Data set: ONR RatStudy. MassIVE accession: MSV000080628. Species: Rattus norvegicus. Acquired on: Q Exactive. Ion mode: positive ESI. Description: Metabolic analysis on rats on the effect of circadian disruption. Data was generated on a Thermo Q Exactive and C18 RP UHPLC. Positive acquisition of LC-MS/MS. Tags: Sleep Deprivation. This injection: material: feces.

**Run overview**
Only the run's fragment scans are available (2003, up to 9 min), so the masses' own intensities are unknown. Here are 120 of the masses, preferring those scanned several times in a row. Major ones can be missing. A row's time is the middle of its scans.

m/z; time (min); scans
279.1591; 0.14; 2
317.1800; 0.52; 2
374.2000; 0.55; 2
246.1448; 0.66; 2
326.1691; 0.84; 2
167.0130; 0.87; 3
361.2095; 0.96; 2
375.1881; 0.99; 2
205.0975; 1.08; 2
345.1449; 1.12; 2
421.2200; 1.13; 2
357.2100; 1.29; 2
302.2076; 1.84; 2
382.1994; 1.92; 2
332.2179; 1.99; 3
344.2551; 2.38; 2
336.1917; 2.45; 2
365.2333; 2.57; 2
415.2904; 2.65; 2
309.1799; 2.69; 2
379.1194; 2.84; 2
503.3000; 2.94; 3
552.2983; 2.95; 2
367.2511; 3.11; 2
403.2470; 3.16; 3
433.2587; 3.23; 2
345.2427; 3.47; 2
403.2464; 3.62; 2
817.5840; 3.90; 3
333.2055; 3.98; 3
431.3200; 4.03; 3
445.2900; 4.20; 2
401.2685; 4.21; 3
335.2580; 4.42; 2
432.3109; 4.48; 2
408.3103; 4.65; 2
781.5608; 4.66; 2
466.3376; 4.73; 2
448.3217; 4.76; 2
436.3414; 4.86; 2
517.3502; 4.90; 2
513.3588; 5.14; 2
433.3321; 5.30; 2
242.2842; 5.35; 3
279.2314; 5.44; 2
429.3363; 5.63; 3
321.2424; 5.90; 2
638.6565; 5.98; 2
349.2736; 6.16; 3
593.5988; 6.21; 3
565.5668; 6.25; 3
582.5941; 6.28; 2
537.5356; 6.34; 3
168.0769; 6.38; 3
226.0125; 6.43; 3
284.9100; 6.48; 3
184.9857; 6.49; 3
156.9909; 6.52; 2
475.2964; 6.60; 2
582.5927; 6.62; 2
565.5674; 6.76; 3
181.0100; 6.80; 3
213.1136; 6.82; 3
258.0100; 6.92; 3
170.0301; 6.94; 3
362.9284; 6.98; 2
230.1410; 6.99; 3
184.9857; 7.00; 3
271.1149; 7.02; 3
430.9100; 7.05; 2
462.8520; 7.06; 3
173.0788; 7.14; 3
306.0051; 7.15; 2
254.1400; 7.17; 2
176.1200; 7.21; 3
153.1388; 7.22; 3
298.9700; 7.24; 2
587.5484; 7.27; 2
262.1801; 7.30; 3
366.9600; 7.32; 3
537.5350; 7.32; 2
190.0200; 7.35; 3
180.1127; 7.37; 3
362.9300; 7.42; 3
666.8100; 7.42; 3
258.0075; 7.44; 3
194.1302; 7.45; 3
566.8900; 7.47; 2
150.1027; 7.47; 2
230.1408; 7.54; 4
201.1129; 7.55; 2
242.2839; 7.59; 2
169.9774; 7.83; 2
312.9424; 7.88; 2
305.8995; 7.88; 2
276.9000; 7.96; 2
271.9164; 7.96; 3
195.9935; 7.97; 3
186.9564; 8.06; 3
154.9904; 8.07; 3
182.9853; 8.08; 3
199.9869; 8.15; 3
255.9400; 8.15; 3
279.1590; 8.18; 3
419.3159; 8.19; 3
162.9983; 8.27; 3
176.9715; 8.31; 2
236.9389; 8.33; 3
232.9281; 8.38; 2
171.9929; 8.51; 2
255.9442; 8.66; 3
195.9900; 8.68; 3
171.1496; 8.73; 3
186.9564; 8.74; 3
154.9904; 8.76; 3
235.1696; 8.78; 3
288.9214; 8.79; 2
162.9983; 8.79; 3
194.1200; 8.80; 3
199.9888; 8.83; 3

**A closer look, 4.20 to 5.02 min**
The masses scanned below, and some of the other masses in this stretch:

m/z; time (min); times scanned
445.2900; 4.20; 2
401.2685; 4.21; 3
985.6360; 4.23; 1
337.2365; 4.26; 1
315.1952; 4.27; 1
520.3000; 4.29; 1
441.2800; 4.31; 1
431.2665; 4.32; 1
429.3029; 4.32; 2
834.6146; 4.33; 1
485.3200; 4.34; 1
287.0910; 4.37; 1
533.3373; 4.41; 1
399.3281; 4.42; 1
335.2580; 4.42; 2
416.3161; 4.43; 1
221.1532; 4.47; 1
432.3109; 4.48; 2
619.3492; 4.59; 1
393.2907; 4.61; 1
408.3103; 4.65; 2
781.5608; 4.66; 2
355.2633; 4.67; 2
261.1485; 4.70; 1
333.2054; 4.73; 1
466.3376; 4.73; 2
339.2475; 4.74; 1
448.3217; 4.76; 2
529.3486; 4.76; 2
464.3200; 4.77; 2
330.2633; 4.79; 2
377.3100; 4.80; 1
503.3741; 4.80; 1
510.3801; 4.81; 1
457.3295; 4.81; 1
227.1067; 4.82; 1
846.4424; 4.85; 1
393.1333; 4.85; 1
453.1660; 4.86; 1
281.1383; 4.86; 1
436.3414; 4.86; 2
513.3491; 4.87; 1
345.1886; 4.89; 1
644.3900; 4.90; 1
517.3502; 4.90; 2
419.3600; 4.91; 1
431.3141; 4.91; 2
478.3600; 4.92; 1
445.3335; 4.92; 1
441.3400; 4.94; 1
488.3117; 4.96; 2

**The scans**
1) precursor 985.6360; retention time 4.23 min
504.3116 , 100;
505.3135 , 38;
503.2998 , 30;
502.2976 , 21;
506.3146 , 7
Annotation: Tentative composition C54H94N2NaO8S2+. Another ion of the same compound would help confirm this.

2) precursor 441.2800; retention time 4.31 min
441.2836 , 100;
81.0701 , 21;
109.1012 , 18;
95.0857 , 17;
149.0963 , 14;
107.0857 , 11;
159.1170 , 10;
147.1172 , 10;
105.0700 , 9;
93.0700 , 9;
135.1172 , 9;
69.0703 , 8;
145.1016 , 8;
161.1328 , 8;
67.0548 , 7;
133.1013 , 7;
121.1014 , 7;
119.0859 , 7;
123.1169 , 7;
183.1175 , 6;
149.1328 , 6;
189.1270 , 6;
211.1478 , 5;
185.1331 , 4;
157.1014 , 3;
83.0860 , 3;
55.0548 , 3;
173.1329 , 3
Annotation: Tentative composition C20H43NO7P+. What was isolated is the M+1 isotope of that ion.

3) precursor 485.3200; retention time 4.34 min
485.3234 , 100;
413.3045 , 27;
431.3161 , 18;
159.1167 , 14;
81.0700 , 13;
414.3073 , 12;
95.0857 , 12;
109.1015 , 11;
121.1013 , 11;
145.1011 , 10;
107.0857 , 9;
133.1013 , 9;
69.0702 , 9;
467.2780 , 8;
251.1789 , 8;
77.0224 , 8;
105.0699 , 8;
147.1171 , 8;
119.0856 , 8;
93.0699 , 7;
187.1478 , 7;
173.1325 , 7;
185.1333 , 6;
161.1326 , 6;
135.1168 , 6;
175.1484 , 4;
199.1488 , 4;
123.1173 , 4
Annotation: Fragments with one fitting formula: 173.1325 C13H17+, 161.1326 C12H17+, 159.1167 C12H15+, 147.1171 C11H15+, 145.1011 C11H13+, 135.1168 C10H15+, 133.1013 C10H13+, 123.1173 C9H15+, 121.1013 C9H13+, 119.0856 C9H11+, 109.1015 C8H13+, 107.0857 C8H11+, 105.0699 C8H9+, 95.0857 C7H11+, 93.0699 C7H9+, 81.0700 C6H9+, 77.0224 C2H5O3+, 69.0702 C5H9+. Formula: undetermined. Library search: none.

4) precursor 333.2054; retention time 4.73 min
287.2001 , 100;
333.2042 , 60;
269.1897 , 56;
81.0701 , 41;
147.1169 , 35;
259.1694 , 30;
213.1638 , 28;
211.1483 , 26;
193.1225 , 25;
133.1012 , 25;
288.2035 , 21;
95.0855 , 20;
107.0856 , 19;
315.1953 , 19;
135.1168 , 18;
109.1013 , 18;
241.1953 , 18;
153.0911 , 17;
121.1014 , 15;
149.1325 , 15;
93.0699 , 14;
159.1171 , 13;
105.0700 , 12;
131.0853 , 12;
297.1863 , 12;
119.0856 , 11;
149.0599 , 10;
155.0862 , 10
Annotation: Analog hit: a known compound | C=C1CCC2C(C)(C(=O)O)CCCC2(C)C1CCC(=CCO)CO | [M+H-H2O]+ | delta +13.9793 | +O -H2. That gives C20H29O4+. The scaffold is a hypothesis.
Peak formulas, by exact mass: m/z 333.2042 precursor; m/z 315.1953 C20H27O3+; m/z 297.1863 C20H25O2+; m/z 287.2001 C19H27O2+; m/z 269.1897 C19H25O+; m/z 213.1638 C16H21+; m/z 193.1225 C12H17O2+; m/z 159.1171 C12H15+; m/z 149.1325 C11H17+; m/z 149.0599 C9H9O2+; m/z 147.1169 C11H15+; m/z 135.1168 C10H15+; m/z 133.1012 C10H13+; m/z 131.0853 C10H11+; m/z 121.1014 C9H13+; m/z 119.0856 C9H11+; m/z 109.1013 C8H13+; m/z 107.0856 C8H11+; m/z 105.0700 C8H9+; m/z 95.0855 C7H11+; m/z 93.0699 C7H9+; m/z 81.0701 C6H9+

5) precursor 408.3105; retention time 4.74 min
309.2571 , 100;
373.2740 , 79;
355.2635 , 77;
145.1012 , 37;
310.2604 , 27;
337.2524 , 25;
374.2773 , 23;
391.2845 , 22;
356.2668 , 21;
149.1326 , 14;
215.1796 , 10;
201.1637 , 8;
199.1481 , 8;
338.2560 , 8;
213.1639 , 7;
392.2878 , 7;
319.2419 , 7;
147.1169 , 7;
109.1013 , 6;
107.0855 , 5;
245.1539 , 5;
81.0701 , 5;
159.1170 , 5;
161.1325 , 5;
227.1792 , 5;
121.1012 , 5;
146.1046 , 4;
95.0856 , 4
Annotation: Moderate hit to 12-Ketolithocholic acid, CC(CCC(=O)O)C1CCC2C3CCC4CC(O)CCC4(C)C3CC(=O)C12C; C24H38O4 as [M+NH4]+. The formula is firmer than the structure.
Peak formulas, by exact mass: m/z 391.2845 C24H39O4+; m/z 373.2740 C24H37O3+; m/z 355.2635 C24H35O2+; m/z 337.2524 C24H33O+; m/z 309.2571 C23H33+; m/z 215.1796 C16H23+; m/z 213.1639 C16H21+; m/z 201.1637 C15H21+; m/z 199.1481 C15H19+; m/z 161.1325 C12H17+; m/z 159.1170 C12H15+; m/z 149.1326 C11H17+; m/z 147.1169 C11H15+; m/z 145.1012 C11H13+; m/z 121.1012 C9H13+; m/z 109.1013 C8H13+; m/z 107.0855 C8H11+; m/z 95.0856 C7H11+; m/z 81.0701 C6H9+

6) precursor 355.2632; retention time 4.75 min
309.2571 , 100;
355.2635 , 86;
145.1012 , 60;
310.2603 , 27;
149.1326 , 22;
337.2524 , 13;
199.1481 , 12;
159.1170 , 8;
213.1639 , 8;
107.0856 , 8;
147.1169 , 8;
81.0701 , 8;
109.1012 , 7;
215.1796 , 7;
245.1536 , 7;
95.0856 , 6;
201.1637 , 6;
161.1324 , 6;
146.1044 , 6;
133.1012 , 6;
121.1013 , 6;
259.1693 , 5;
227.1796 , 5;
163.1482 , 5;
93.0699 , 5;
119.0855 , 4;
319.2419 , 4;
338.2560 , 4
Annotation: Elutes with scan 5, and the two masses fit one molecule, C24H38O4, as [M+NH4]+ there and [M+H-2H2O]+ here. That would make the ion C24H35O2+.
Peak formulas, by exact mass: m/z 355.2635 precursor; m/z 337.2524 C24H33O+; m/z 319.2419 C24H31+; m/z 309.2571 C23H33+; m/z 259.1693 C17H23O2+; m/z 245.1536 C16H21O2+; m/z 227.1796 C17H23+; m/z 215.1796 C16H23+; m/z 213.1639 C16H21+; m/z 201.1637 C15H21+; m/z 199.1481 C15H19+; m/z 163.1482 C12H19+; m/z 161.1324 C12H17+; m/z 159.1170 C12H15+; m/z 149.1326 C11H17+; m/z 147.1169 C11H15+; m/z 145.1012 C11H13+; m/z 133.1012 C10H13+; m/z 121.1013 C9H13+; m/z 119.0855 C9H11+; m/z 109.1012 C8H13+; m/z 107.0856 C8H11+; m/z 95.0856 C7H11+; m/z 93.0699 C7H9+; m/z 81.0701 C6H9+

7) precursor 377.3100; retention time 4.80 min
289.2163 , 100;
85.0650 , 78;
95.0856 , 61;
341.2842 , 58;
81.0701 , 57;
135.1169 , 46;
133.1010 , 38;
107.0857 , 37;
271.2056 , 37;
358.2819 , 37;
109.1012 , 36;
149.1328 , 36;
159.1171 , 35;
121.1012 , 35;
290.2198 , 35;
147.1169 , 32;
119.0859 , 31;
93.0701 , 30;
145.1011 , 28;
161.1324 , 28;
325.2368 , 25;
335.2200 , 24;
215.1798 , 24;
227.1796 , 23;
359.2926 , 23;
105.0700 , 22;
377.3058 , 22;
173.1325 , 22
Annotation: Fragments with one fitting formula: 173.1325 C13H17+, 161.1324 C12H17+, 159.1171 C12H15+, 149.1328 C11H17+, 147.1169 C11H15+, 145.1011 C11H13+, 135.1169 C10H15+, 133.1010 C10H13+, 121.1012 C9H13+, 119.0859 C9H11+, 109.1012 C8H13+, 107.0857 C8H11+, 105.0700 C8H9+, 95.0856 C7H11+, 93.0701 C7H9+, 81.0701 C6H9+. Formula: undetermined. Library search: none.

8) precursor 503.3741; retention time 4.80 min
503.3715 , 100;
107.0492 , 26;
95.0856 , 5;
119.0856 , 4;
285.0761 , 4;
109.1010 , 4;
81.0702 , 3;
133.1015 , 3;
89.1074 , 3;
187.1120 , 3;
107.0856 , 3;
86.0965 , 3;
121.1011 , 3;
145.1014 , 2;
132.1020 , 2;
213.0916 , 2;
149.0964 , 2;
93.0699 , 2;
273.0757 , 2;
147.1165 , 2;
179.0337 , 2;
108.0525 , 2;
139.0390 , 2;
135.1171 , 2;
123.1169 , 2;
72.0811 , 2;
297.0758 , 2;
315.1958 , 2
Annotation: Fragments with one fitting formula: 147.1165 C11H15+, 145.1014 C11H13+, 135.1171 C10H15+, 133.1015 C10H13+, 123.1169 C9H15+, 121.1011 C9H13+, 119.0856 C9H11+, 109.1010 C8H13+, 107.0856 C8H11+, 95.0856 C7H11+, 93.0699 C7H9+, 89.1074 C4H13N2+, 86.0965 C5H12N+, 81.0702 C6H9+, 72.0811 C4H10N+. Formula: undetermined. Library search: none.

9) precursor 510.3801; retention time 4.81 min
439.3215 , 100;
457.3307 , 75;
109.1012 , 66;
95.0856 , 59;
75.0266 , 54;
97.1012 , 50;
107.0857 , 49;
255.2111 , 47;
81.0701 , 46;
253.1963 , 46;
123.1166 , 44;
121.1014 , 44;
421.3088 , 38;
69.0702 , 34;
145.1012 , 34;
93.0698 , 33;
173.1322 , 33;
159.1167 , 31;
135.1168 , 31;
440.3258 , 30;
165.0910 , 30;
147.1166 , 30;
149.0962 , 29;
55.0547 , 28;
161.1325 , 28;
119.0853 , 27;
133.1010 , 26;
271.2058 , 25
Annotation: Ion C29H52NO6+, likely [M+NH4]+ of C29H48O6; structure open. Class: Steroids and steroid derivatives.
Peak formulas, by exact mass: m/z 457.3307 C29H45O4+; m/z 439.3215 C29H43O3+; m/z 421.3088 C29H41O2+; m/z 271.2058 C19H27O+; m/z 255.2111 C19H27+; m/z 253.1963 C19H25+; m/z 173.1322 C13H17+; m/z 165.0910 C10H13O2+; m/z 161.1325 C12H17+; m/z 159.1167 C12H15+; m/z 149.0962 C10H13O+; m/z 147.1166 C11H15+; m/z 145.1012 C11H13+; m/z 135.1168 C10H15+; m/z 133.1010 C10H13+; m/z 123.1166 C9H15+; m/z 121.1014 C9H13+; m/z 119.0853 C9H11+; m/z 109.1012 C8H13+; m/z 107.0857 C8H11+; m/z 97.1012 C7H13+; m/z 95.0856 C7H11+; m/z 93.0698 C7H9+; m/z 81.0701 C6H9+; m/z 69.0702 C5H9+; m/z 55.0547 C4H7+

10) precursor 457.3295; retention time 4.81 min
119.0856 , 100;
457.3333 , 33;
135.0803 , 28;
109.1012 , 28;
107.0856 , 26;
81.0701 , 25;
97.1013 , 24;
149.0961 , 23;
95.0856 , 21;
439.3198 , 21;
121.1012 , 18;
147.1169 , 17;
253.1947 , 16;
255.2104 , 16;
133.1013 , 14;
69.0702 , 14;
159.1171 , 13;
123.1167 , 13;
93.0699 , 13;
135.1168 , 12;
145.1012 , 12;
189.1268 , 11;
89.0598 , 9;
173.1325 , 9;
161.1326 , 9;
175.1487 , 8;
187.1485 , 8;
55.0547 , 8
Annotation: Appears at about the same time as scan 9, and together they fit one molecule, C29H48O6, as [M+NH4]+ there and [M+H-2H2O]+ here. That would make the ion C29H45O4+.
Peak formulas, by exact mass: m/z 457.3333 precursor; m/z 439.3198 C29H43O3+; m/z 255.2104 C19H27+; m/z 253.1947 C19H25+; m/z 189.1268 C13H17O+; m/z 187.1485 C14H19+; m/z 175.1487 C13H19+; m/z 173.1325 C13H17+; m/z 161.1326 C12H17+; m/z 159.1171 C12H15+; m/z 149.0961 C10H13O+; m/z 147.1169 C11H15+; m/z 145.1012 C11H13+; m/z 135.1168 C10H15+; m/z 135.0803 C9H11O+; m/z 133.1013 C10H13+; m/z 123.1167 C9H15+; m/z 121.1012 C9H13+; m/z 119.0856 C9H11+; m/z 109.1012 C8H13+; m/z 107.0856 C8H11+; m/z 97.1013 C7H13+; m/z 95.0856 C7H11+; m/z 93.0699 C7H9+; m/z 81.0701 C6H9+; m/z 69.0702 C5H9+; m/z 55.0547 C4H7+

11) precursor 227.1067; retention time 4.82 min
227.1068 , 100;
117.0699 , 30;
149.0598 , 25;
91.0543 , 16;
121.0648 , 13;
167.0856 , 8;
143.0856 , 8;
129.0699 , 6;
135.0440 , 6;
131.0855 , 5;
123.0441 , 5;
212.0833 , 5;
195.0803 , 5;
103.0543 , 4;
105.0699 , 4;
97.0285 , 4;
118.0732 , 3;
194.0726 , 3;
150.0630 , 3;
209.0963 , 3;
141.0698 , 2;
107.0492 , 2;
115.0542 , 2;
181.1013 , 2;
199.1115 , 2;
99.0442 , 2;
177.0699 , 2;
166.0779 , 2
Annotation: Tentatively Pinosylvin methyl ether, COc1cc(O)cc(C=Cc2ccccc2)c1 (C15H14O2, [M+H]+).
Peak formulas, by exact mass: m/z 227.1068 precursor; m/z 212.0833 C14H12O2+•; m/z 209.0963 C15H13O+; m/z 199.1115 C14H15O+; m/z 195.0803 C14H11O+; m/z 181.1013 C14H13+; m/z 177.0699 C14H9+; m/z 167.0856 C13H11+; m/z 149.0598 C9H9O2+; m/z 143.0856 C11H11+; m/z 141.0698 C11H9+; m/z 135.0440 C8H7O2+; m/z 131.0855 C10H11+; m/z 129.0699 C10H9+; m/z 123.0441 C7H7O2+; m/z 121.0648 C8H9O+; m/z 117.0699 C9H9+; m/z 115.0542 C9H7+; m/z 107.0492 C7H7O+; m/z 105.0699 C8H9+; m/z 103.0543 C8H7+; m/z 99.0442 C5H7O2+; m/z 97.0285 C5H5O2+; m/z 91.0543 C7H7+
Structure candidates for C15H14O2 [M+H]+, most likely first: 65% Pinosylvin methyl ether, COc1cc(O)cc(C=Cc2ccccc2)c1; 4% C=C1C(OC)=CC(=O)C1C=Cc1ccccc1; 3% 5-methoxy-2-[(E)-2-phenylethenyl]phenol, COc1ccc(C=Cc2ccccc2)c(O)c1; 28% other

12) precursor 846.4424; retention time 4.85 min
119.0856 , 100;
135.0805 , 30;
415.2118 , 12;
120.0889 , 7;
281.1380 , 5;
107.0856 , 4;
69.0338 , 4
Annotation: Tentative composition C48H64NO12+. Another ion of the same compound would help confirm this.
Peak formulas, by exact mass: m/z 415.2118 C24H31O6+; m/z 281.1380 C15H21O5+; m/z 135.0805 C9H11O+; m/z 119.0856 C9H11+; m/z 107.0856 C8H11+; m/z 69.0338 C4H5O+

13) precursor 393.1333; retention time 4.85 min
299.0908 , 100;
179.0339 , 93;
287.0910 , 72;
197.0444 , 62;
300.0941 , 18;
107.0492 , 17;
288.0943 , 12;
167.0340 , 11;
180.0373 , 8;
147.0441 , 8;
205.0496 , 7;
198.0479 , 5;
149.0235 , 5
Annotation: Ion C23H21O6+, likely [M+H]+ of C23H20O6; structure open.
Peak formulas, by exact mass: m/z 299.0908 C17H15O5+; m/z 287.0910 C16H15O5+; m/z 205.0496 C11H9O4+; m/z 197.0444 C9H9O5+; m/z 179.0339 C9H7O4+; m/z 167.0340 C8H7O4+; m/z 149.0235 C8H5O3+; m/z 147.0441 C9H7O2+; m/z 107.0492 C7H7O+
Structure candidates for C23H20O6 [M+H]+, most likely first: 17% COc1cc(O)c(Cc2ccccc2O)c(O)c1C(=O)C=Cc1ccc(O)cc1; 14% methylphelligrin A, COc1cc2c(c(O)c1Cc1ccccc1O)C(=O)CC(c1ccc(O)cc1)O2; 11% Methylphelligrin B, COc1cc(O)c2c(c1Cc1ccccc1O)OC(c1ccc(O)cc1)CC2=O; 10% COc1cc(O)c(Cc2ccccc2O)c2c1C(=O)CC(c1ccc(O)cc1)O2 (in silico); 48% other

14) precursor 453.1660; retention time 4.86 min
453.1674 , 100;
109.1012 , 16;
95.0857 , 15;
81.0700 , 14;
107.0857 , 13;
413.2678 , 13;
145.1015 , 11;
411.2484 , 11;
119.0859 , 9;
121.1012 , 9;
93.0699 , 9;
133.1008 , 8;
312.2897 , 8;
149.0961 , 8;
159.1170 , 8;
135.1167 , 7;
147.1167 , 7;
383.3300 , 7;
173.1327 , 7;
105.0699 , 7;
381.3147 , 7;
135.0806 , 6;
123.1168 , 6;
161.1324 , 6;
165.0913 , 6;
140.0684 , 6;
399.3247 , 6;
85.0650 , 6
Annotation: Fragments with one fitting formula: 173.1327 C13H17+, 161.1324 C12H17+, 159.1170 C12H15+, 147.1167 C11H15+, 145.1015 C11H13+, 135.1167 C10H15+, 133.1008 C10H13+, 123.1168 C9H15+, 121.1012 C9H13+, 119.0859 C9H11+, 109.1012 C8H13+, 107.0857 C8H11+, 105.0699 C8H9+, 95.0857 C7H11+, 93.0699 C7H9+, 81.0700 C6H9+. Formula candidates: C22H30O8P+, score 0.12. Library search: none.

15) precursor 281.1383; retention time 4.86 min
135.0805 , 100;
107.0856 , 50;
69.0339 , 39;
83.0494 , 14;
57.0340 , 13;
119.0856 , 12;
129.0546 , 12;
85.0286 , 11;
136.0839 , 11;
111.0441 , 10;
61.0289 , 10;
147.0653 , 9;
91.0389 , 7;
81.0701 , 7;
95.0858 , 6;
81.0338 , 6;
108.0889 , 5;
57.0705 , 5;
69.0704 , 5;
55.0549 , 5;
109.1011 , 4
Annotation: Ion formula C15H21O5+; adduct and structure open.
Peak formulas, by exact mass: m/z 147.0653 C6H11O4+; m/z 135.0805 C9H11O+; m/z 129.0546 C6H9O3+; m/z 119.0856 C9H11+; m/z 111.0441 C6H7O2+; m/z 109.1011 C8H13+; m/z 107.0856 C8H11+; m/z 95.0858 C7H11+; m/z 91.0389 C3H7O3+; m/z 85.0286 C4H5O2+; m/z 83.0494 C5H7O+; m/z 81.0701 C6H9+; m/z 81.0338 C5H5O+; m/z 69.0704 C5H9+; m/z 69.0339 C4H5O+; m/z 61.0289 C2H5O2+; m/z 57.0705 C4H9+; m/z 57.0340 C3H5O+; m/z 55.0549 C4H7+
Structure candidates for C15H22O6 [M+H-H2O]+, most likely first: 27% Cc1ccc(C2OC(CO)C(O)C(C(O)CO)O2)cc1C; 9% Cc1ccc(C2OCC(O)C(C(O)C(O)CO)O2)cc1C; 7% Cc1ccc(C2OCC(O)C(C(O)C(O)CO)O2)c(C)c1; 57% other

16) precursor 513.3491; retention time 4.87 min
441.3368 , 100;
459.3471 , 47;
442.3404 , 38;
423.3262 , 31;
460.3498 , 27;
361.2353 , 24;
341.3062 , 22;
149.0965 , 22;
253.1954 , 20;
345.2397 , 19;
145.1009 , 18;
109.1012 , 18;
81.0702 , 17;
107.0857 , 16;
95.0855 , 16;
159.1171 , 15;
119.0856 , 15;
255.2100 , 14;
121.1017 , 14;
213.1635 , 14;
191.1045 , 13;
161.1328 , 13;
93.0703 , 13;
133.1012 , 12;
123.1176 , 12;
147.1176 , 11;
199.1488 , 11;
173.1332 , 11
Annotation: Fragments with one fitting formula: 173.1332 C13H17+, 161.1328 C12H17+, 159.1171 C12H15+, 147.1176 C11H15+, 145.1009 C11H13+, 133.1012 C10H13+, 123.1176 C9H15+, 121.1017 C9H13+, 119.0856 C9H11+, 109.1012 C8H13+, 107.0857 C8H11+, 95.0855 C7H11+, 93.0703 C7H9+, 81.0702 C6H9+. Formula: undetermined. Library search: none.

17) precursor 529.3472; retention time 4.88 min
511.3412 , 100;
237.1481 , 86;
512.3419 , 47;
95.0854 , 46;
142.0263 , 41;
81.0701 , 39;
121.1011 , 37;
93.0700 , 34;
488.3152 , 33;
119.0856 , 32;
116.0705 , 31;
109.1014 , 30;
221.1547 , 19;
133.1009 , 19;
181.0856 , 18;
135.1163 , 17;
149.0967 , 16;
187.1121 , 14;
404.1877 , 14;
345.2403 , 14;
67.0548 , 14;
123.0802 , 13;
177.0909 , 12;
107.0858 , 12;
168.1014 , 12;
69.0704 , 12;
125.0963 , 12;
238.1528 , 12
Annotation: Fragments with one fitting formula: 149.0967 C10H13O+, 135.1163 C10H15+, 133.1009 C10H13+, 121.1011 C9H13+, 119.0856 C9H11+, 116.0705 C5H10NO2+, 109.1014 C8H13+, 107.0858 C8H11+, 95.0854 C7H11+, 93.0700 C7H9+, 81.0701 C6H9+, 69.0704 C5H9+, 67.0548 C5H7+. Formula: undetermined. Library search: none.

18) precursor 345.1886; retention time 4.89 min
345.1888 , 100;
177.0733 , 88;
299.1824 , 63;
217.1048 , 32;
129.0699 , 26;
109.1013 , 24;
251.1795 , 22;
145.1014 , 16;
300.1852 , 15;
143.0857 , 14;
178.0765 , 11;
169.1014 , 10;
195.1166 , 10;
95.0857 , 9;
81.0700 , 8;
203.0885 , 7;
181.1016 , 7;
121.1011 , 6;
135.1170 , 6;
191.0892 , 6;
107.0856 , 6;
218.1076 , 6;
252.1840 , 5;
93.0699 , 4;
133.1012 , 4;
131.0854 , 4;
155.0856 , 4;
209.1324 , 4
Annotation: Ion C21H29O2S+, likely [M+H]+ of C21H28O2S; structure open.
Peak formulas, by exact mass: m/z 345.1888 precursor; m/z 299.1824 C20H27S+; m/z 251.1795 C19H23+; m/z 217.1048 C14H17S+; m/z 209.1324 C16H17+; m/z 203.0885 C13H15S+; m/z 195.1166 C15H15+; m/z 191.0892 C12H15S+; m/z 181.1016 C14H13+; m/z 177.0733 C11H13S+; m/z 169.1014 C13H13+; m/z 155.0856 C12H11+; m/z 145.1014 C11H13+; m/z 143.0857 C11H11+; m/z 135.1170 C10H15+; m/z 133.1012 C10H13+; m/z 131.0854 C10H11+; m/z 129.0699 C10H9+; m/z 121.1011 C9H13+; m/z 109.1013 C8H13+; m/z 107.0856 C8H11+; m/z 95.0857 C7H11+; m/z 93.0699 C7H9+; m/z 81.0700 C6H9+

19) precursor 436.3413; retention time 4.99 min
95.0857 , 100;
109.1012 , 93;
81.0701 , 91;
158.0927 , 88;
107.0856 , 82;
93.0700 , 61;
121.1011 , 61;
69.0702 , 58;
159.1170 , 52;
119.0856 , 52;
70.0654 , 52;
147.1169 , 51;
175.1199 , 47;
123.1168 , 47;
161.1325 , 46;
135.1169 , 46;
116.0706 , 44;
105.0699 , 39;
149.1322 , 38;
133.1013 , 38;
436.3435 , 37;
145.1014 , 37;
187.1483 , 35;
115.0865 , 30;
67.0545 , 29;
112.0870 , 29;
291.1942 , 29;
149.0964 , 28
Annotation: Formula candidates: C26H46NO4+, score 0.73. Top candidate: [M+H]+ of C26H45NO4. Assuming C26H46NO4+: assigned ions: 291.1942 C18H27O3+, 187.1483 C14H19+, 161.1325 C12H17+, 159.1170 C12H15+, 149.1322 C11H17+, 149.0964 C10H13O+, 147.1169 C11H15+, 145.1014 C11H13+, 135.1169 C10H15+, 133.1013 C10H13+, 123.1168 C9H15+, 121.1011 C9H13+, 119.0856 C9H11+, 116.0706 C5H10NO2+, 109.1012 C8H13+, 107.0856 C8H11+, 105.0699 C8H9+, 95.0857 C7H11+, 93.0700 C7H9+, 81.0701 C6H9+, 70.0654 C4H8N+, 69.0702 C5H9+, 67.0545 C5H7+. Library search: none.

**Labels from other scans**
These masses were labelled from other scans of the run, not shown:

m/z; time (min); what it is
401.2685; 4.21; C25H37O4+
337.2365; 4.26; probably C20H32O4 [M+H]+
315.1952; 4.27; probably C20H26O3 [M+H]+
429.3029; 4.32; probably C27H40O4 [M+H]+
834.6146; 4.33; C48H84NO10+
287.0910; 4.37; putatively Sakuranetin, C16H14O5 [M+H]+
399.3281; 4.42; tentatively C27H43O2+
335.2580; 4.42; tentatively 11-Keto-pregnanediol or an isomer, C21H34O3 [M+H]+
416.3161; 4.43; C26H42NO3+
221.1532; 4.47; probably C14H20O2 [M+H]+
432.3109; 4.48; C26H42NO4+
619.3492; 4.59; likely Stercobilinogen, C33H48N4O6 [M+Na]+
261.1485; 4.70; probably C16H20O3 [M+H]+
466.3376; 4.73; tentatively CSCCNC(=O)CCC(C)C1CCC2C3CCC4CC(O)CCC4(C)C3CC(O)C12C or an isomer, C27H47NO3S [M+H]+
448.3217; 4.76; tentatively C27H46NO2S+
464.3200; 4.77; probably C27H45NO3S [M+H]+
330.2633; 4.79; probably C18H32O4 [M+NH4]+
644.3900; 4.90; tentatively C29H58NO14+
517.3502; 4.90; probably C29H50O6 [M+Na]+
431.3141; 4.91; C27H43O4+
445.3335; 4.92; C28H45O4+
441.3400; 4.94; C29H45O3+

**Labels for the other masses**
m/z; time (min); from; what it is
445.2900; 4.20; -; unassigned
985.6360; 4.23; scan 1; tentatively C54H94N2NaO8S2+
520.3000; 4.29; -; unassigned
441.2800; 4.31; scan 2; perhaps an isotope peak of C20H43NO7P+
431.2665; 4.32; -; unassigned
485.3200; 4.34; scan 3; unassigned
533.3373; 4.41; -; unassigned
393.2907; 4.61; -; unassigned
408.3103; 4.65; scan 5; tentatively 12-Ketolithocholic acid or an isomer, C24H38O4 [M+NH4]+
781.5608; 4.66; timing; probably [2M+H]+ of the molecule that gives 408.3103 (tentatively 12-Ketolithocholic acid or an isomer)
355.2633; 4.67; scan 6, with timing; probably [M+H-2H2O]+ of the molecule that gives 408.3103 (tentatively 12-Ketolithocholic acid or an isomer)
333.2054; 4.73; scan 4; C20H29O4+
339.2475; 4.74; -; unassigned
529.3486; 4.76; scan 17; unassigned
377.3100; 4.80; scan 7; unassigned
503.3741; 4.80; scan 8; unassigned
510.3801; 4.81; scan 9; probably C29H48O6 [M+NH4]+
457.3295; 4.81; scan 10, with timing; probably [M+H-2H2O]+ of the molecule that gives 510.3801 (C29H48O6)
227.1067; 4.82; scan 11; tentatively Pinosylvin methyl ether, C15H14O2 [M+H]+
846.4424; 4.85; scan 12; tentatively C48H64NO12+
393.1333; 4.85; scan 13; probably C23H20O6 [M+H]+
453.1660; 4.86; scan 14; unassigned
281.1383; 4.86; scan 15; C15H21O5+
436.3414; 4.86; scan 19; unassigned
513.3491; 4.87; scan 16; unassigned
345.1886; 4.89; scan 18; probably C21H28O2S [M+H]+
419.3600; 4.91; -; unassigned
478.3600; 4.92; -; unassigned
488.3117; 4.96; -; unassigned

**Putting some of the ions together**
- At 4.65 min, 3 masses probably come from one molecule, tentatively 12-Ketolithocholic acid or an isomer (C24H38O4): 408.3103 [M+NH4]+, 355.2633 [M+H-2H2O]+ and 781.5608 [2M+H]+.
- At 4.81 min, 2 masses probably come from one molecule, C29H48O6: 510.3801 [M+NH4]+ and 457.3295 [M+H-2H2O]+.